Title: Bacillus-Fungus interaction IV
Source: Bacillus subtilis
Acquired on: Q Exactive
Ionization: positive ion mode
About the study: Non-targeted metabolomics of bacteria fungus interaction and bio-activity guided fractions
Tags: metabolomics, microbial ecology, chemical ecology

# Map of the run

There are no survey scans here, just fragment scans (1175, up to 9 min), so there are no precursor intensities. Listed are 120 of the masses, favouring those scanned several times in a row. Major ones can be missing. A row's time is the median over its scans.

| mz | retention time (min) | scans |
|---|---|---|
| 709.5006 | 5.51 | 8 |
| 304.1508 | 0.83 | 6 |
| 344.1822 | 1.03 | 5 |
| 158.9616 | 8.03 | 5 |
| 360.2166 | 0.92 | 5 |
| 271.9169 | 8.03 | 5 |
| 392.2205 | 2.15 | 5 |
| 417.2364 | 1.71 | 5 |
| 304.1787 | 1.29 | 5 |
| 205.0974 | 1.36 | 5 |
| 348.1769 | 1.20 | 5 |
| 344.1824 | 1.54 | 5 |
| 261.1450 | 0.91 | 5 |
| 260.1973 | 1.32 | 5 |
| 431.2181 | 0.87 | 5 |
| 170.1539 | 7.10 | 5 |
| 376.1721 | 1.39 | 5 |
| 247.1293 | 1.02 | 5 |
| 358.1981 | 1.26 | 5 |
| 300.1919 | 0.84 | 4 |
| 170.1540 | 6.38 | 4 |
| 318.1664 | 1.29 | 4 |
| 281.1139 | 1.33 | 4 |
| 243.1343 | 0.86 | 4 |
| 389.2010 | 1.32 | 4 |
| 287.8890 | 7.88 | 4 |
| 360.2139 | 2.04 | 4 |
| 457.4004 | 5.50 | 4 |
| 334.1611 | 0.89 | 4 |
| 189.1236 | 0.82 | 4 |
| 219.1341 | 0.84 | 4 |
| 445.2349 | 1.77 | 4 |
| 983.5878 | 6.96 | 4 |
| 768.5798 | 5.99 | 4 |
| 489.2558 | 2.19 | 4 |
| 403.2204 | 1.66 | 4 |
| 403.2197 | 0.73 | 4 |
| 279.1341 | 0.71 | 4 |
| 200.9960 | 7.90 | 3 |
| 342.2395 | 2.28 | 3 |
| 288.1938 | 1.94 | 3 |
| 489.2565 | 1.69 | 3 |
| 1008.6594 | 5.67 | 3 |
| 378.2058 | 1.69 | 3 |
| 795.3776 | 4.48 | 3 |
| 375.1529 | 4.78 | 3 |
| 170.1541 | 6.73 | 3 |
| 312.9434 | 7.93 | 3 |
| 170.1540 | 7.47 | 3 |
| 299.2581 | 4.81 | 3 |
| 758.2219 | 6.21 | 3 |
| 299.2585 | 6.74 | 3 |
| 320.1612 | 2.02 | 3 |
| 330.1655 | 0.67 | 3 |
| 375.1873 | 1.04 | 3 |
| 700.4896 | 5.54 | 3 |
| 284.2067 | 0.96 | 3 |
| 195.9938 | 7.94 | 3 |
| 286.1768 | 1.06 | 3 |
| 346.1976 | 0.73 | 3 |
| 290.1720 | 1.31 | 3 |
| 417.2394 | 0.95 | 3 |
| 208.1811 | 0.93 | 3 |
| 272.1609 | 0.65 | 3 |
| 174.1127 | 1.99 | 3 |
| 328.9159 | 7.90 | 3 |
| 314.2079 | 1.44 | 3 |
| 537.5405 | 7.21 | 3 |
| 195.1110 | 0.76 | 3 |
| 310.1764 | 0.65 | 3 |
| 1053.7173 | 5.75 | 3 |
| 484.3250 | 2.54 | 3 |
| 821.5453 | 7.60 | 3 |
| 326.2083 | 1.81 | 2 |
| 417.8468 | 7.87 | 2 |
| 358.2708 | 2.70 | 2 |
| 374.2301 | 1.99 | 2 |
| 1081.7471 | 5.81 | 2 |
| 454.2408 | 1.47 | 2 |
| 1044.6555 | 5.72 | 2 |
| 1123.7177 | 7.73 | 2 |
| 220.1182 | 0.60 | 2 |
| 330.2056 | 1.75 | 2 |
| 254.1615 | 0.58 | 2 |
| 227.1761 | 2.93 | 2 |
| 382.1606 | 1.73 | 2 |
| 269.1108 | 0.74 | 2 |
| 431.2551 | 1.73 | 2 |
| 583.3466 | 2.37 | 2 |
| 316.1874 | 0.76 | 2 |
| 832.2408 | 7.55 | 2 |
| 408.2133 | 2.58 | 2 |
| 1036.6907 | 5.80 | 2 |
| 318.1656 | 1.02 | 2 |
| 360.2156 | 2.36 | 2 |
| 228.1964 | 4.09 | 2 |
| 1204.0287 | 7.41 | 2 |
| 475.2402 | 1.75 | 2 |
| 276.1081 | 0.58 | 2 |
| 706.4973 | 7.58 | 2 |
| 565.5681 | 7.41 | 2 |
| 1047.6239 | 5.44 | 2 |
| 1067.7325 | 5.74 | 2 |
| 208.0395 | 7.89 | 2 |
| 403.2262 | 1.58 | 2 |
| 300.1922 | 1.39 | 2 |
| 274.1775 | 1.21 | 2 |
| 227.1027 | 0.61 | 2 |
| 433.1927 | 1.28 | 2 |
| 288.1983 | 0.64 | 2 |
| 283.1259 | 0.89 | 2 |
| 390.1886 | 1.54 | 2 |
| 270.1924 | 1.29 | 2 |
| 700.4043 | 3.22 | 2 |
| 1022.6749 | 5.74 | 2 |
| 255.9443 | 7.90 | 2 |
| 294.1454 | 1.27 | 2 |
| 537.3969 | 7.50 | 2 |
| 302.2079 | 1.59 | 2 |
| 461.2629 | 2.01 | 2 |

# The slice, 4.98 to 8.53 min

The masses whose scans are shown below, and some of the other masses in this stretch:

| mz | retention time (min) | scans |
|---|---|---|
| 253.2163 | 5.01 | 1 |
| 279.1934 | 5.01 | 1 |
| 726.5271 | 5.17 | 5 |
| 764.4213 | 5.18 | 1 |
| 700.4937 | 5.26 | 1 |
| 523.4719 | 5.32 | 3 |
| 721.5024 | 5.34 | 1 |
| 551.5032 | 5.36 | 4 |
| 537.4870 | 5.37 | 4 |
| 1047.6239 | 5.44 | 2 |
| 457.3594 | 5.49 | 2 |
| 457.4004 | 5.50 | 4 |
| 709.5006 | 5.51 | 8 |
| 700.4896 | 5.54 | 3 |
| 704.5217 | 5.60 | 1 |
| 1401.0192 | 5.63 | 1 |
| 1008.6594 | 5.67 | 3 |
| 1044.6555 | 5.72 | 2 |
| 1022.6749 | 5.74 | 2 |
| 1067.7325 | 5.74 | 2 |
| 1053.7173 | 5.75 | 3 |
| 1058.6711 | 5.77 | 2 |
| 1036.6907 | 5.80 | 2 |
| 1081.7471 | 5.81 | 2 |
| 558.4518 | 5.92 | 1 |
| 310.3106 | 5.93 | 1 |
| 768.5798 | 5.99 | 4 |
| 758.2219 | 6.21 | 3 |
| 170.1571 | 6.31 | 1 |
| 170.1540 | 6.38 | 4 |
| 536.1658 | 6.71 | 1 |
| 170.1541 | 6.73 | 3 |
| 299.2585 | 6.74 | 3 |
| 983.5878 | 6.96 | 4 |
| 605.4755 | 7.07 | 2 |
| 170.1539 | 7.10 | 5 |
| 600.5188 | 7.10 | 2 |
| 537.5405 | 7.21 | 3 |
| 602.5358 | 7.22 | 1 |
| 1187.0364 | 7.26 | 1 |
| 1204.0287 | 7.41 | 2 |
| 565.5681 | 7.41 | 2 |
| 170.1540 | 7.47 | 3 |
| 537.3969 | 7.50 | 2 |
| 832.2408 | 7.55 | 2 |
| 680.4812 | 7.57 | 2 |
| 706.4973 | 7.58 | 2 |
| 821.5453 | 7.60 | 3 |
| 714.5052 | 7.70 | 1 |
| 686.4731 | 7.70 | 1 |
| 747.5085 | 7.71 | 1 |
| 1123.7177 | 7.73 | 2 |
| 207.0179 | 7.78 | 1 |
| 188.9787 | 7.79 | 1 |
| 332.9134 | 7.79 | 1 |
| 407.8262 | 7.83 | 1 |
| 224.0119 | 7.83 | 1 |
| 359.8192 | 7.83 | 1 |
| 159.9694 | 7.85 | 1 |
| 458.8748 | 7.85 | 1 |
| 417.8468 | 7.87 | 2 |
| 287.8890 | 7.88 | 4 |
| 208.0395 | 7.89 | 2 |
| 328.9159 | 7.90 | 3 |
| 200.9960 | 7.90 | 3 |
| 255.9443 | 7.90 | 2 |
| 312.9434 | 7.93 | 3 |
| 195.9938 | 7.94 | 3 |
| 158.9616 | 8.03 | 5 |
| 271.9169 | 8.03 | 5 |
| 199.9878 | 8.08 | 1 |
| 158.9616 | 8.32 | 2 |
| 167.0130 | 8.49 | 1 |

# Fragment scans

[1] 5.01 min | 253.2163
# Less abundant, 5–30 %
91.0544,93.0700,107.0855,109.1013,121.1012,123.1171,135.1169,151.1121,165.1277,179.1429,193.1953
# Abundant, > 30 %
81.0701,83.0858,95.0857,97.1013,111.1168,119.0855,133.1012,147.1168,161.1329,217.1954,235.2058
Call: Tentatively the lipid FA 16:1;O (C16H30O3, [M+H-H2O]+).
Annotated peaks: 81.0701 = C6H9+; 83.0858 = C6H11+; 91.0544 = C7H7+; 93.0700 = C7H9+; 95.0857 = C7H11+; 97.1013 = C7H13+; 107.0855 = C8H11+; 109.1013 = C8H13+; 111.1168 = C8H15+; 119.0855 = C9H11+; 121.1012 = C9H13+; 123.1171 = C9H15+; 133.1012 = C10H13+; 135.1169 = C10H15+; 151.1121 = C10H15O+; 165.1277 = C11H17O+; 179.1429 = C12H19O+; 193.1953 = C14H25+; 217.1954 = C16H25+; 235.2058 = C16H27O+

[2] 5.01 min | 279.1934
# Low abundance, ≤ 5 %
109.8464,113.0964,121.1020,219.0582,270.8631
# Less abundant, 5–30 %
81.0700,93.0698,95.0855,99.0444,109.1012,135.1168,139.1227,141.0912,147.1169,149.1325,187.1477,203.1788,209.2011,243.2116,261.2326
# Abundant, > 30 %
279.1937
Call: By mass alone: 109.1012 C8H13+, 99.0444 C5H7O2+, 95.0855 C7H11+, 81.0700 C6H9+. No formula scored well. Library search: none.

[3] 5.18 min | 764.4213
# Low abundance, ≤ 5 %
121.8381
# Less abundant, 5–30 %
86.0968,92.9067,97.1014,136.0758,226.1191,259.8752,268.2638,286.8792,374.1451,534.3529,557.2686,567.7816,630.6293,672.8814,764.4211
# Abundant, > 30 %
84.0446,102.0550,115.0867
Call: By mass alone: 115.0867 C5H11N2O+, 102.0550 C4H8NO2+, 97.1014 C7H13+, 86.0968 C5H12N+, 84.0446 C4H6NO+. Often a marker: 84.0446 (glutamate or glutamine fragment); isomers are possible. No formula scored well. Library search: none.

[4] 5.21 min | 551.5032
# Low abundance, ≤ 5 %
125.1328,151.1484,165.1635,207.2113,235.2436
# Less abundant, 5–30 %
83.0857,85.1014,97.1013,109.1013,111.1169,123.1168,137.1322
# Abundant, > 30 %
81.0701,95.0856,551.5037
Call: Ion formula probably C35H67O4+.
Annotated peaks: 81.0701 = C6H9+; 83.0857 = C6H11+; 85.1014 = C6H13+; 95.0856 = C7H11+; 97.1013 = C7H13+; 109.1013 = C8H13+; 111.1169 = C8H15+; 123.1168 = C9H15+; 125.1328 = C9H17+; 137.1322 = C10H17+; 151.1484 = C11H19+; 165.1635 = C12H21+; 207.2113 = C15H27+; 235.2436 = C17H31+; 551.5037 = precursor

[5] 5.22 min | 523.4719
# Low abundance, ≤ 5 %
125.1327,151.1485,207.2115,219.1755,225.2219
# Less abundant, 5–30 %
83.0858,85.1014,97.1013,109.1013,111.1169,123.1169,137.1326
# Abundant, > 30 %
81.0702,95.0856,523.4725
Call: Ion formula probably C33H63O4+.
Annotated peaks: 81.0702 = C6H9+; 83.0858 = C6H11+; 85.1014 = C6H13+; 95.0856 = C7H11+; 97.1013 = C7H13+; 109.1013 = C8H13+; 111.1169 = C8H15+; 123.1169 = C9H15+; 125.1327 = C9H17+; 137.1326 = C10H17+; 151.1485 = C11H19+; 207.2115 = C15H27+; 219.1755 = C15H23O+; 225.2219 = C15H29O+; 523.4725 = precursor

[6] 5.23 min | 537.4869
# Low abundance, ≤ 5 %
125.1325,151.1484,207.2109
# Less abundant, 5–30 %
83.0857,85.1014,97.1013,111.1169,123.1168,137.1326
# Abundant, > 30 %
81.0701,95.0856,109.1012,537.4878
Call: Candidate ion formulas, none certain: C34H65O4+ 0.75. Assuming C34H65O4+: assigned ions: 207.2109 C15H27+, 151.1484 C11H19+, 137.1326 C10H17+, 125.1325 C9H17+, 123.1168 C9H15+, 111.1169 C8H15+, 109.1012 C8H13+, 97.1013 C7H13+, 95.0856 C7H11+, 85.1014 C6H13+, 83.0857 C6H11+, 81.0701 C6H9+. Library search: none.

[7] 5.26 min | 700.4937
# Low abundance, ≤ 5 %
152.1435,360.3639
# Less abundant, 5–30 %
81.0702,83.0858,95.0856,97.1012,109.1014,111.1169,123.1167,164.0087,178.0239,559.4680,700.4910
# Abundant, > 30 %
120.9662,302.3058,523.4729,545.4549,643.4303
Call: C36H72NNaO8P+; most likely C36H72NO8P as [M+Na]+. No structure assigned. Likely class: Glycerophospholipids.
Annotated peaks: 81.0702 = C6H9+; 83.0858 = C6H11+; 95.0856 = C7H11+; 97.1012 = C7H13+; 109.1014 = C8H13+; 111.1169 = C8H15+; 123.1167 = C9H15+; 152.1435 = C10H18N+; 164.0087 = C2H8NNaO4P+; 178.0239 = C3H10NNaO4P+; 302.3058 = C18H40NO2+; 360.3639 = C25H46N+; 559.4680 = C34H64NaO4+; 643.4303 = C33H65NaO8P+; 700.4910 = precursor

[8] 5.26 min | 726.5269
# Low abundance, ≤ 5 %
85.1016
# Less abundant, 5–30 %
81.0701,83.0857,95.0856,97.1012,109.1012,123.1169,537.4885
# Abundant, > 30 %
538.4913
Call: C37H77NO10P+; most likely C37H73O10P as [M+NH4]+. No structure assigned. This scan alone may not settle the call.
Annotated peaks: 81.0701 = C6H9+; 83.0857 = C6H11+; 85.1016 = C6H13+; 95.0856 = C7H11+; 97.1012 = C7H13+; 109.1012 = C8H13+; 123.1169 = C9H15+; 537.4885 = C34H65O4+

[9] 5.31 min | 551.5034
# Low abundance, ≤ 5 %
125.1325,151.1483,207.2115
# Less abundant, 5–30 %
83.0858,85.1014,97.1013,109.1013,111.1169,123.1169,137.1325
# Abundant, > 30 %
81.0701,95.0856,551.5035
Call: Ion formula probably C35H67O4+.
Annotated peaks: 81.0701 = C6H9+; 83.0858 = C6H11+; 85.1014 = C6H13+; 95.0856 = C7H11+; 97.1013 = C7H13+; 109.1013 = C8H13+; 111.1169 = C8H15+; 123.1169 = C9H15+; 125.1325 = C9H17+; 137.1325 = C10H17+; 151.1483 = C11H19+; 207.2115 = C15H27+; 551.5035 = precursor

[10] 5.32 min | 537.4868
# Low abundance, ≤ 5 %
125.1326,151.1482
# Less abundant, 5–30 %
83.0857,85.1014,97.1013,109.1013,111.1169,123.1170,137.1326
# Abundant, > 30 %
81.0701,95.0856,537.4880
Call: Candidate ion formulas, none certain: C34H65O4+ 0.78. Assuming C34H65O4+: assigned ions: 151.1482 C11H19+, 137.1326 C10H17+, 125.1326 C9H17+, 123.1170 C9H15+, 111.1169 C8H15+, 109.1013 C8H13+, 97.1013 C7H13+, 95.0856 C7H11+, 85.1014 C6H13+, 83.0857 C6H11+, 81.0701 C6H9+. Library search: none.

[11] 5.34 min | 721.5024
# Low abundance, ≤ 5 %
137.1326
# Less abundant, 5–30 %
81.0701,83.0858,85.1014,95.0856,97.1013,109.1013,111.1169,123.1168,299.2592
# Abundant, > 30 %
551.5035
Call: By mass alone: 123.1168 C9H15+, 111.1169 C8H15+, 109.1013 C8H13+, 97.1013 C7H13+, 95.0856 C7H11+, 85.1014 C6H13+, 83.0858 C6H11+, 81.0701 C6H9+. Candidate ion formulas, none certain: C38H74O10P+ 0.41; C40H69N2O9+ 0.13. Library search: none.

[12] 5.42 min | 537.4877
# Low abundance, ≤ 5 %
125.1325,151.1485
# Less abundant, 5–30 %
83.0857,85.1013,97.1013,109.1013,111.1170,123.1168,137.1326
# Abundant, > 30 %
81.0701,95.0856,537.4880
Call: Candidate ion formulas, none certain: C34H65O4+ 0.81. Assuming C34H65O4+: assigned product ions: 151.1485 C11H19+, 137.1326 C10H17+, 125.1325 C9H17+, 123.1168 C9H15+, 111.1170 C8H15+, 109.1013 C8H13+, 97.1013 C7H13+, 95.0856 C7H11+, 85.1013 C6H13+, 83.0857 C6H11+, 81.0701 C6H9+. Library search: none.

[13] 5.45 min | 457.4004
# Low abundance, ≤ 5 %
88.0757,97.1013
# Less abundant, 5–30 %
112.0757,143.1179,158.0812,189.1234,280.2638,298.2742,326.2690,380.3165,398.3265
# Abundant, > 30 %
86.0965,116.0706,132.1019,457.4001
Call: Ion formula C26H53N2O4+; adduct and structure open. This scan alone may not settle the call.
Annotated peaks: 86.0965 = C5H12N+; 88.0757 = C4H10NO+; 97.1013 = C7H13+; 112.0757 = C6H10NO+; 116.0706 = C5H10NO2+; 132.1019 = C6H14NO2+; 143.1179 = C7H15N2O+; 158.0812 = C7H12NO3+; 189.1234 = C8H17N2O3+; 280.2638 = C18H34NO+; 298.2742 = C18H36NO2+; 326.2690 = C19H36NO3+; 380.3165 = C23H42NO3+; 398.3265 = C23H44NO4+; 457.4001 = precursor

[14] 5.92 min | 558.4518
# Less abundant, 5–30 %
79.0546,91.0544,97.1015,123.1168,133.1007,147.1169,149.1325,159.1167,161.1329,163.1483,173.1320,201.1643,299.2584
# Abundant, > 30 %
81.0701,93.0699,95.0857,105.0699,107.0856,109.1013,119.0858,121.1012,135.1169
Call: C35H60NO4+; most likely C35H56O4 as [M+NH4]+. No structure assigned.
Annotated peaks: 79.0546 = C6H7+; 81.0701 = C6H9+; 91.0544 = C7H7+; 93.0699 = C7H9+; 95.0857 = C7H11+; 97.1015 = C7H13+; 105.0699 = C8H9+; 107.0856 = C8H11+; 109.1013 = C8H13+; 119.0858 = C9H11+; 121.1012 = C9H13+; 123.1168 = C9H15+; 133.1007 = C10H13+; 135.1169 = C10H15+; 147.1169 = C11H15+; 149.1325 = C11H17+; 159.1167 = C12H15+; 161.1329 = C12H17+; 163.1483 = C12H19+; 173.1320 = C13H17+; 201.1643 = C15H21+; 299.2584 = C18H35O3+

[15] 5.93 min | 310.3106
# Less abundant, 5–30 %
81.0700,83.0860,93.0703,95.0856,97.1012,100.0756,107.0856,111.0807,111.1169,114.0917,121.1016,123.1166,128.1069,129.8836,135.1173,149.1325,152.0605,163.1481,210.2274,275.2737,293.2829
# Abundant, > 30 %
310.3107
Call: Likely the lipid FA 20:1 amide (C20H39NO, [M+H]+).
Annotated peaks: 81.0700 = C6H9+; 83.0860 = C6H11+; 93.0703 = C7H9+; 95.0856 = C7H11+; 97.1012 = C7H13+; 100.0756 = C5H10NO+; 107.0856 = C8H11+; 111.0807 = C7H11O+; 111.1169 = C8H15+; 114.0917 = C6H12NO+; 121.1016 = C9H13+; 123.1166 = C9H15+; 128.1069 = C7H14NO+; 135.1173 = C10H15+; 149.1325 = C11H17+; 163.1481 = C12H19+; 275.2737 = C20H35+; 293.2829 = C20H37O+; 310.3107 = precursor

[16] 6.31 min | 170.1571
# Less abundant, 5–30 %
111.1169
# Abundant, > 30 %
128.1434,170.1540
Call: C10H20NO+; most likely C10H19NO as [M+H]+. No structure assigned.
Annotated peaks: 111.1169 = C8H15+; 128.1434 = C8H18N+; 170.1540 = precursor

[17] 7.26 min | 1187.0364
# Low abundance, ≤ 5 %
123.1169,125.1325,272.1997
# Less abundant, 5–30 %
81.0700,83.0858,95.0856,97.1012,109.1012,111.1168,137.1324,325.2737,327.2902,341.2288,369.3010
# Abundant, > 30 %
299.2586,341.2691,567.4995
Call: Ion formula probably C70H140NO12+.
Annotated peaks: 81.0700 = C6H9+; 83.0858 = C6H11+; 95.0856 = C7H11+; 97.1012 = C7H13+; 109.1012 = C8H13+; 111.1168 = C8H15+; 123.1169 = C9H15+; 125.1325 = C9H17+; 137.1324 = C10H17+; 272.1997 = C18H26NO+; 299.2586 = C18H35O3+; 325.2737 = C20H37O3+; 327.2902 = C20H39O3+; 341.2288 = C26H29+; 341.2691 = C20H37O4+; 369.3010 = C22H41O4+

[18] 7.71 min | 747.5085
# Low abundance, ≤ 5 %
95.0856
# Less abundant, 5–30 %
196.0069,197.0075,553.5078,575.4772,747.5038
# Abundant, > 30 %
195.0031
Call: Ion formula probably C38H75NaO10P+.

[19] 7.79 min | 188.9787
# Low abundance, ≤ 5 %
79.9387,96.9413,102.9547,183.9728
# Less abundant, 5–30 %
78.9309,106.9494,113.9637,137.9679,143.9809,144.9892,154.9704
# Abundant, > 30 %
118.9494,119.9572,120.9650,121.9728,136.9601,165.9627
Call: Likely inorganic or metal-containing ion.

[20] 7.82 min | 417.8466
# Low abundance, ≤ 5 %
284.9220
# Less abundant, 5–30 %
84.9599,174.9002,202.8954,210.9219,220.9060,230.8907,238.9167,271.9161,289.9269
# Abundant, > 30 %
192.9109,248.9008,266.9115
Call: Likely inorganic or metal-containing ion.

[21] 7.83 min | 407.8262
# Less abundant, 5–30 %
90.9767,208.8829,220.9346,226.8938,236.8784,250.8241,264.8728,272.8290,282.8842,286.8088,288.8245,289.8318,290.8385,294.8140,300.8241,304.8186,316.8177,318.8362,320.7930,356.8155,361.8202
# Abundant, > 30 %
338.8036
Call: Likely inorganic or metal-containing ion.

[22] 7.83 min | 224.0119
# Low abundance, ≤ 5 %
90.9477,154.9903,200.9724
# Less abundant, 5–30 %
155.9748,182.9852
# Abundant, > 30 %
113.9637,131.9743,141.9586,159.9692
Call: Likely inorganic or metal-containing ion.

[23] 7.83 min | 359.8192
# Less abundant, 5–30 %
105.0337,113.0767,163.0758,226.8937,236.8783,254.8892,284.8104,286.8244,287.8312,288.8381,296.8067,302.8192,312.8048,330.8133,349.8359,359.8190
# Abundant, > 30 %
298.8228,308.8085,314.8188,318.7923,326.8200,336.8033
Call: Likely inorganic or metal-containing ion.

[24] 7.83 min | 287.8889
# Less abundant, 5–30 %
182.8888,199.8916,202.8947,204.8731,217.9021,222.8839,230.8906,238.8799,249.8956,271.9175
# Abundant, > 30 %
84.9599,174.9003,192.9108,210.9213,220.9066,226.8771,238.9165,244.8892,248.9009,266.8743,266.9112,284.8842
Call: Likely inorganic or metal-containing ion.

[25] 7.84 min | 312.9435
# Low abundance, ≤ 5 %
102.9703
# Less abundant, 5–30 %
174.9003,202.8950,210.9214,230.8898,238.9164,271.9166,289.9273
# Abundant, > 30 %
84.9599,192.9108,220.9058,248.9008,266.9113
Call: Likely inorganic or metal-containing ion.

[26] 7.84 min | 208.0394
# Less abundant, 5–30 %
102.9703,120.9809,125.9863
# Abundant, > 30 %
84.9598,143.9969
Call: Likely calcium adduct ion: CaC7H10N3O2+.

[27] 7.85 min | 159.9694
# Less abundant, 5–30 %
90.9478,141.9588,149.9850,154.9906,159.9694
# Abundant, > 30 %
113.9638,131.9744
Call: Likely inorganic or metal-containing ion.

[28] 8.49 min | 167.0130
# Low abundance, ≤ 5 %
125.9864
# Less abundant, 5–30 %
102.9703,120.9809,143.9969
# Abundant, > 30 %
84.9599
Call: Likely inorganic or metal-containing ion.

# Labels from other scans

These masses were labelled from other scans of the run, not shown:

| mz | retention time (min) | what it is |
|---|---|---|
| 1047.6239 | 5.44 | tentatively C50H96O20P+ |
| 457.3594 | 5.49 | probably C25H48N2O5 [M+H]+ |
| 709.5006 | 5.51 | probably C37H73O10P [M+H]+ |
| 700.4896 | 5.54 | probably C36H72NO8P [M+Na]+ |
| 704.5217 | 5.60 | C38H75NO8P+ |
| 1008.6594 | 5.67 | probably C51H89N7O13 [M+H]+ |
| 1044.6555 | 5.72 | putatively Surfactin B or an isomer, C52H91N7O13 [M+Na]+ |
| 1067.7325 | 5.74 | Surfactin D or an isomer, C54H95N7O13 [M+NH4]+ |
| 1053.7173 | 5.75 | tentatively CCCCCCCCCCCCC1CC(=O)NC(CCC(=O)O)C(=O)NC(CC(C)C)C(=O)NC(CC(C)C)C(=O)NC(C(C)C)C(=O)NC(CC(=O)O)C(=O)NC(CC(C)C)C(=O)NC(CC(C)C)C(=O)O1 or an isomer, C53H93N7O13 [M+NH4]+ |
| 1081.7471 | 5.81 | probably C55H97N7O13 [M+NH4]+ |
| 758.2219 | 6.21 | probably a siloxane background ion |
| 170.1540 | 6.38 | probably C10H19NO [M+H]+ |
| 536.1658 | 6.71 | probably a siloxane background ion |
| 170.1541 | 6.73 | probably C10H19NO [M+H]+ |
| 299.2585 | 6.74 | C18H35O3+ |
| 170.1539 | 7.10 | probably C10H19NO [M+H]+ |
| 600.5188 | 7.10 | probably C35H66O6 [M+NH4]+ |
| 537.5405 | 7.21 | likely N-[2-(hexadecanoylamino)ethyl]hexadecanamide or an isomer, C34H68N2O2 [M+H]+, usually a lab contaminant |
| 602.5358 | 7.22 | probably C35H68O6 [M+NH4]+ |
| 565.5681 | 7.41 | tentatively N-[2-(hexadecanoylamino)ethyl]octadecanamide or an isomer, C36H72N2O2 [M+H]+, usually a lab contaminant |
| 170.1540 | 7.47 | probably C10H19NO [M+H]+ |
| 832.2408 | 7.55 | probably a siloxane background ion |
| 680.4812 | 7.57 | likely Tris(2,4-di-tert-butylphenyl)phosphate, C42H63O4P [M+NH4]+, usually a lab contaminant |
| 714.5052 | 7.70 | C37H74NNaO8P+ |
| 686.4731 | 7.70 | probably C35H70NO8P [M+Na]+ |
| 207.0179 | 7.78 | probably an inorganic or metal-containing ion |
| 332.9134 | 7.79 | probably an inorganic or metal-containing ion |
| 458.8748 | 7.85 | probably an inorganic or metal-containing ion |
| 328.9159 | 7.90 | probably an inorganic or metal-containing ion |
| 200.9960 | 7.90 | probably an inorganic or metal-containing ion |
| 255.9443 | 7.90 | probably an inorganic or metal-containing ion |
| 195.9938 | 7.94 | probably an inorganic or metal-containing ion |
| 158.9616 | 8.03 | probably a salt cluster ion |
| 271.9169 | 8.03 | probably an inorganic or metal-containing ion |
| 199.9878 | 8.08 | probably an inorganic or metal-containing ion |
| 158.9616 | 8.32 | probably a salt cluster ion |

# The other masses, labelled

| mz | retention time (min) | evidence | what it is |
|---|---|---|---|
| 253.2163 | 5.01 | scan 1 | tentatively FA 16:1;O, C16H30O3 [M+H-H2O]+ |
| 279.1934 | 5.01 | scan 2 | unlabelled |
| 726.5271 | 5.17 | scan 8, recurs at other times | probably C37H73O10P [M+NH4]+ (perhaps background, or a peak's tail) |
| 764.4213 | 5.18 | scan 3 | unlabelled |
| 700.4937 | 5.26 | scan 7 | probably C36H72NO8P [M+Na]+ |
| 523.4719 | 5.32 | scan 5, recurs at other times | tentatively C33H63O4+ (perhaps background, or a peak's tail) |
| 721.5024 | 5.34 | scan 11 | unlabelled |
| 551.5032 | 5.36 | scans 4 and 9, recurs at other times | tentatively C35H67O4+ (perhaps background, or a peak's tail) |
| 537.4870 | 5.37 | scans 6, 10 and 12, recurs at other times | unlabelled (perhaps background, or a peak's tail) |
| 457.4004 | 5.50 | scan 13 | probably C26H53N2O4+ |
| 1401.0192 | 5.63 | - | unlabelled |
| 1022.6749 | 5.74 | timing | probably [M+H]+ of the molecule that gives 1044.6555 (putatively Surfactin B or an isomer) |
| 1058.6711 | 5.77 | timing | probably [M+Na]+ of the molecule that gives 1053.7173 (C53H93N7O13) |
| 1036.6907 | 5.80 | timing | probably [M+H]+ of the molecule that gives 1053.7173 (C53H93N7O13) |
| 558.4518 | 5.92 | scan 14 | probably C35H56O4 [M+NH4]+ |
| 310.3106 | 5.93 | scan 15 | likely FA 20:1 amide, C20H39NO [M+H]+, usually a lab contaminant |
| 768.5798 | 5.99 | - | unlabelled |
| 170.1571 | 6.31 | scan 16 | probably C10H19NO [M+H]+ |
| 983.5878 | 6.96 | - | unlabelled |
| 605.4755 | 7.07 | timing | probably [M+Na]+ of the molecule that gives 600.5188 (C35H66O6) |
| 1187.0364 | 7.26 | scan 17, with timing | probably [2M+NH4]+ of the molecule that gives 602.5358 (C35H68O6) |
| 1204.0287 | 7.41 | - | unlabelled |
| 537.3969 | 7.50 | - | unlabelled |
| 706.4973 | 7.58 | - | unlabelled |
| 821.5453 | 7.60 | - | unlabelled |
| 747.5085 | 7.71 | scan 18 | perhaps an isotope peak of C38H75NaO10P+ |
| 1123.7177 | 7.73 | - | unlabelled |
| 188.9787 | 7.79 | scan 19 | probably an inorganic or metal-containing ion |
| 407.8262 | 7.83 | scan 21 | probably an inorganic or metal-containing ion |
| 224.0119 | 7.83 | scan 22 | probably an inorganic or metal-containing ion |
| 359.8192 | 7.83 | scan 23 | probably an inorganic or metal-containing ion |
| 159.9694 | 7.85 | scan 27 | probably an inorganic or metal-containing ion |
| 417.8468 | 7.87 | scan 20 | probably an inorganic or metal-containing ion |
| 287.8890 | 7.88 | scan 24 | probably an inorganic or metal-containing ion |
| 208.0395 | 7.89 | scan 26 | probably a calcium adduct ion |
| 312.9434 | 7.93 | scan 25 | probably an inorganic or metal-containing ion |
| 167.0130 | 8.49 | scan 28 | probably an inorganic or metal-containing ion |

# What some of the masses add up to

- At 5.72 min, 2 masses probably come from one molecule, putatively Surfactin B or an isomer (C52H91N7O13): 1044.6555 [M+Na]+ and 1022.6749 [M+H]+.
- At 5.75 min, 3 masses probably come from one molecule, tentatively CCCCCCCCCCCCC1CC(=O)NC(CCC(=O)O)C(=O)NC(CC(C)C)C(=O)NC(CC(C)C)C(=O)NC(C(C)C)C(=O)NC(CC(=O)O)C(=O)NC(CC(C)C)C(=O)NC(CC(C)C)C(=O)O1 or an isomer (C53H93N7O13): 1053.7173 [M+NH4]+, 1036.6907 [M+H]+ and 1058.6711 [M+Na]+.
- At 7.10 min, 2 masses probably come from one molecule, C35H66O6: 600.5188 [M+NH4]+ and 605.4755 [M+Na]+.
- At 7.22 min, 2 masses probably come from one molecule, C35H68O6: 602.5358 [M+NH4]+ and 1187.0364 [2M+NH4]+.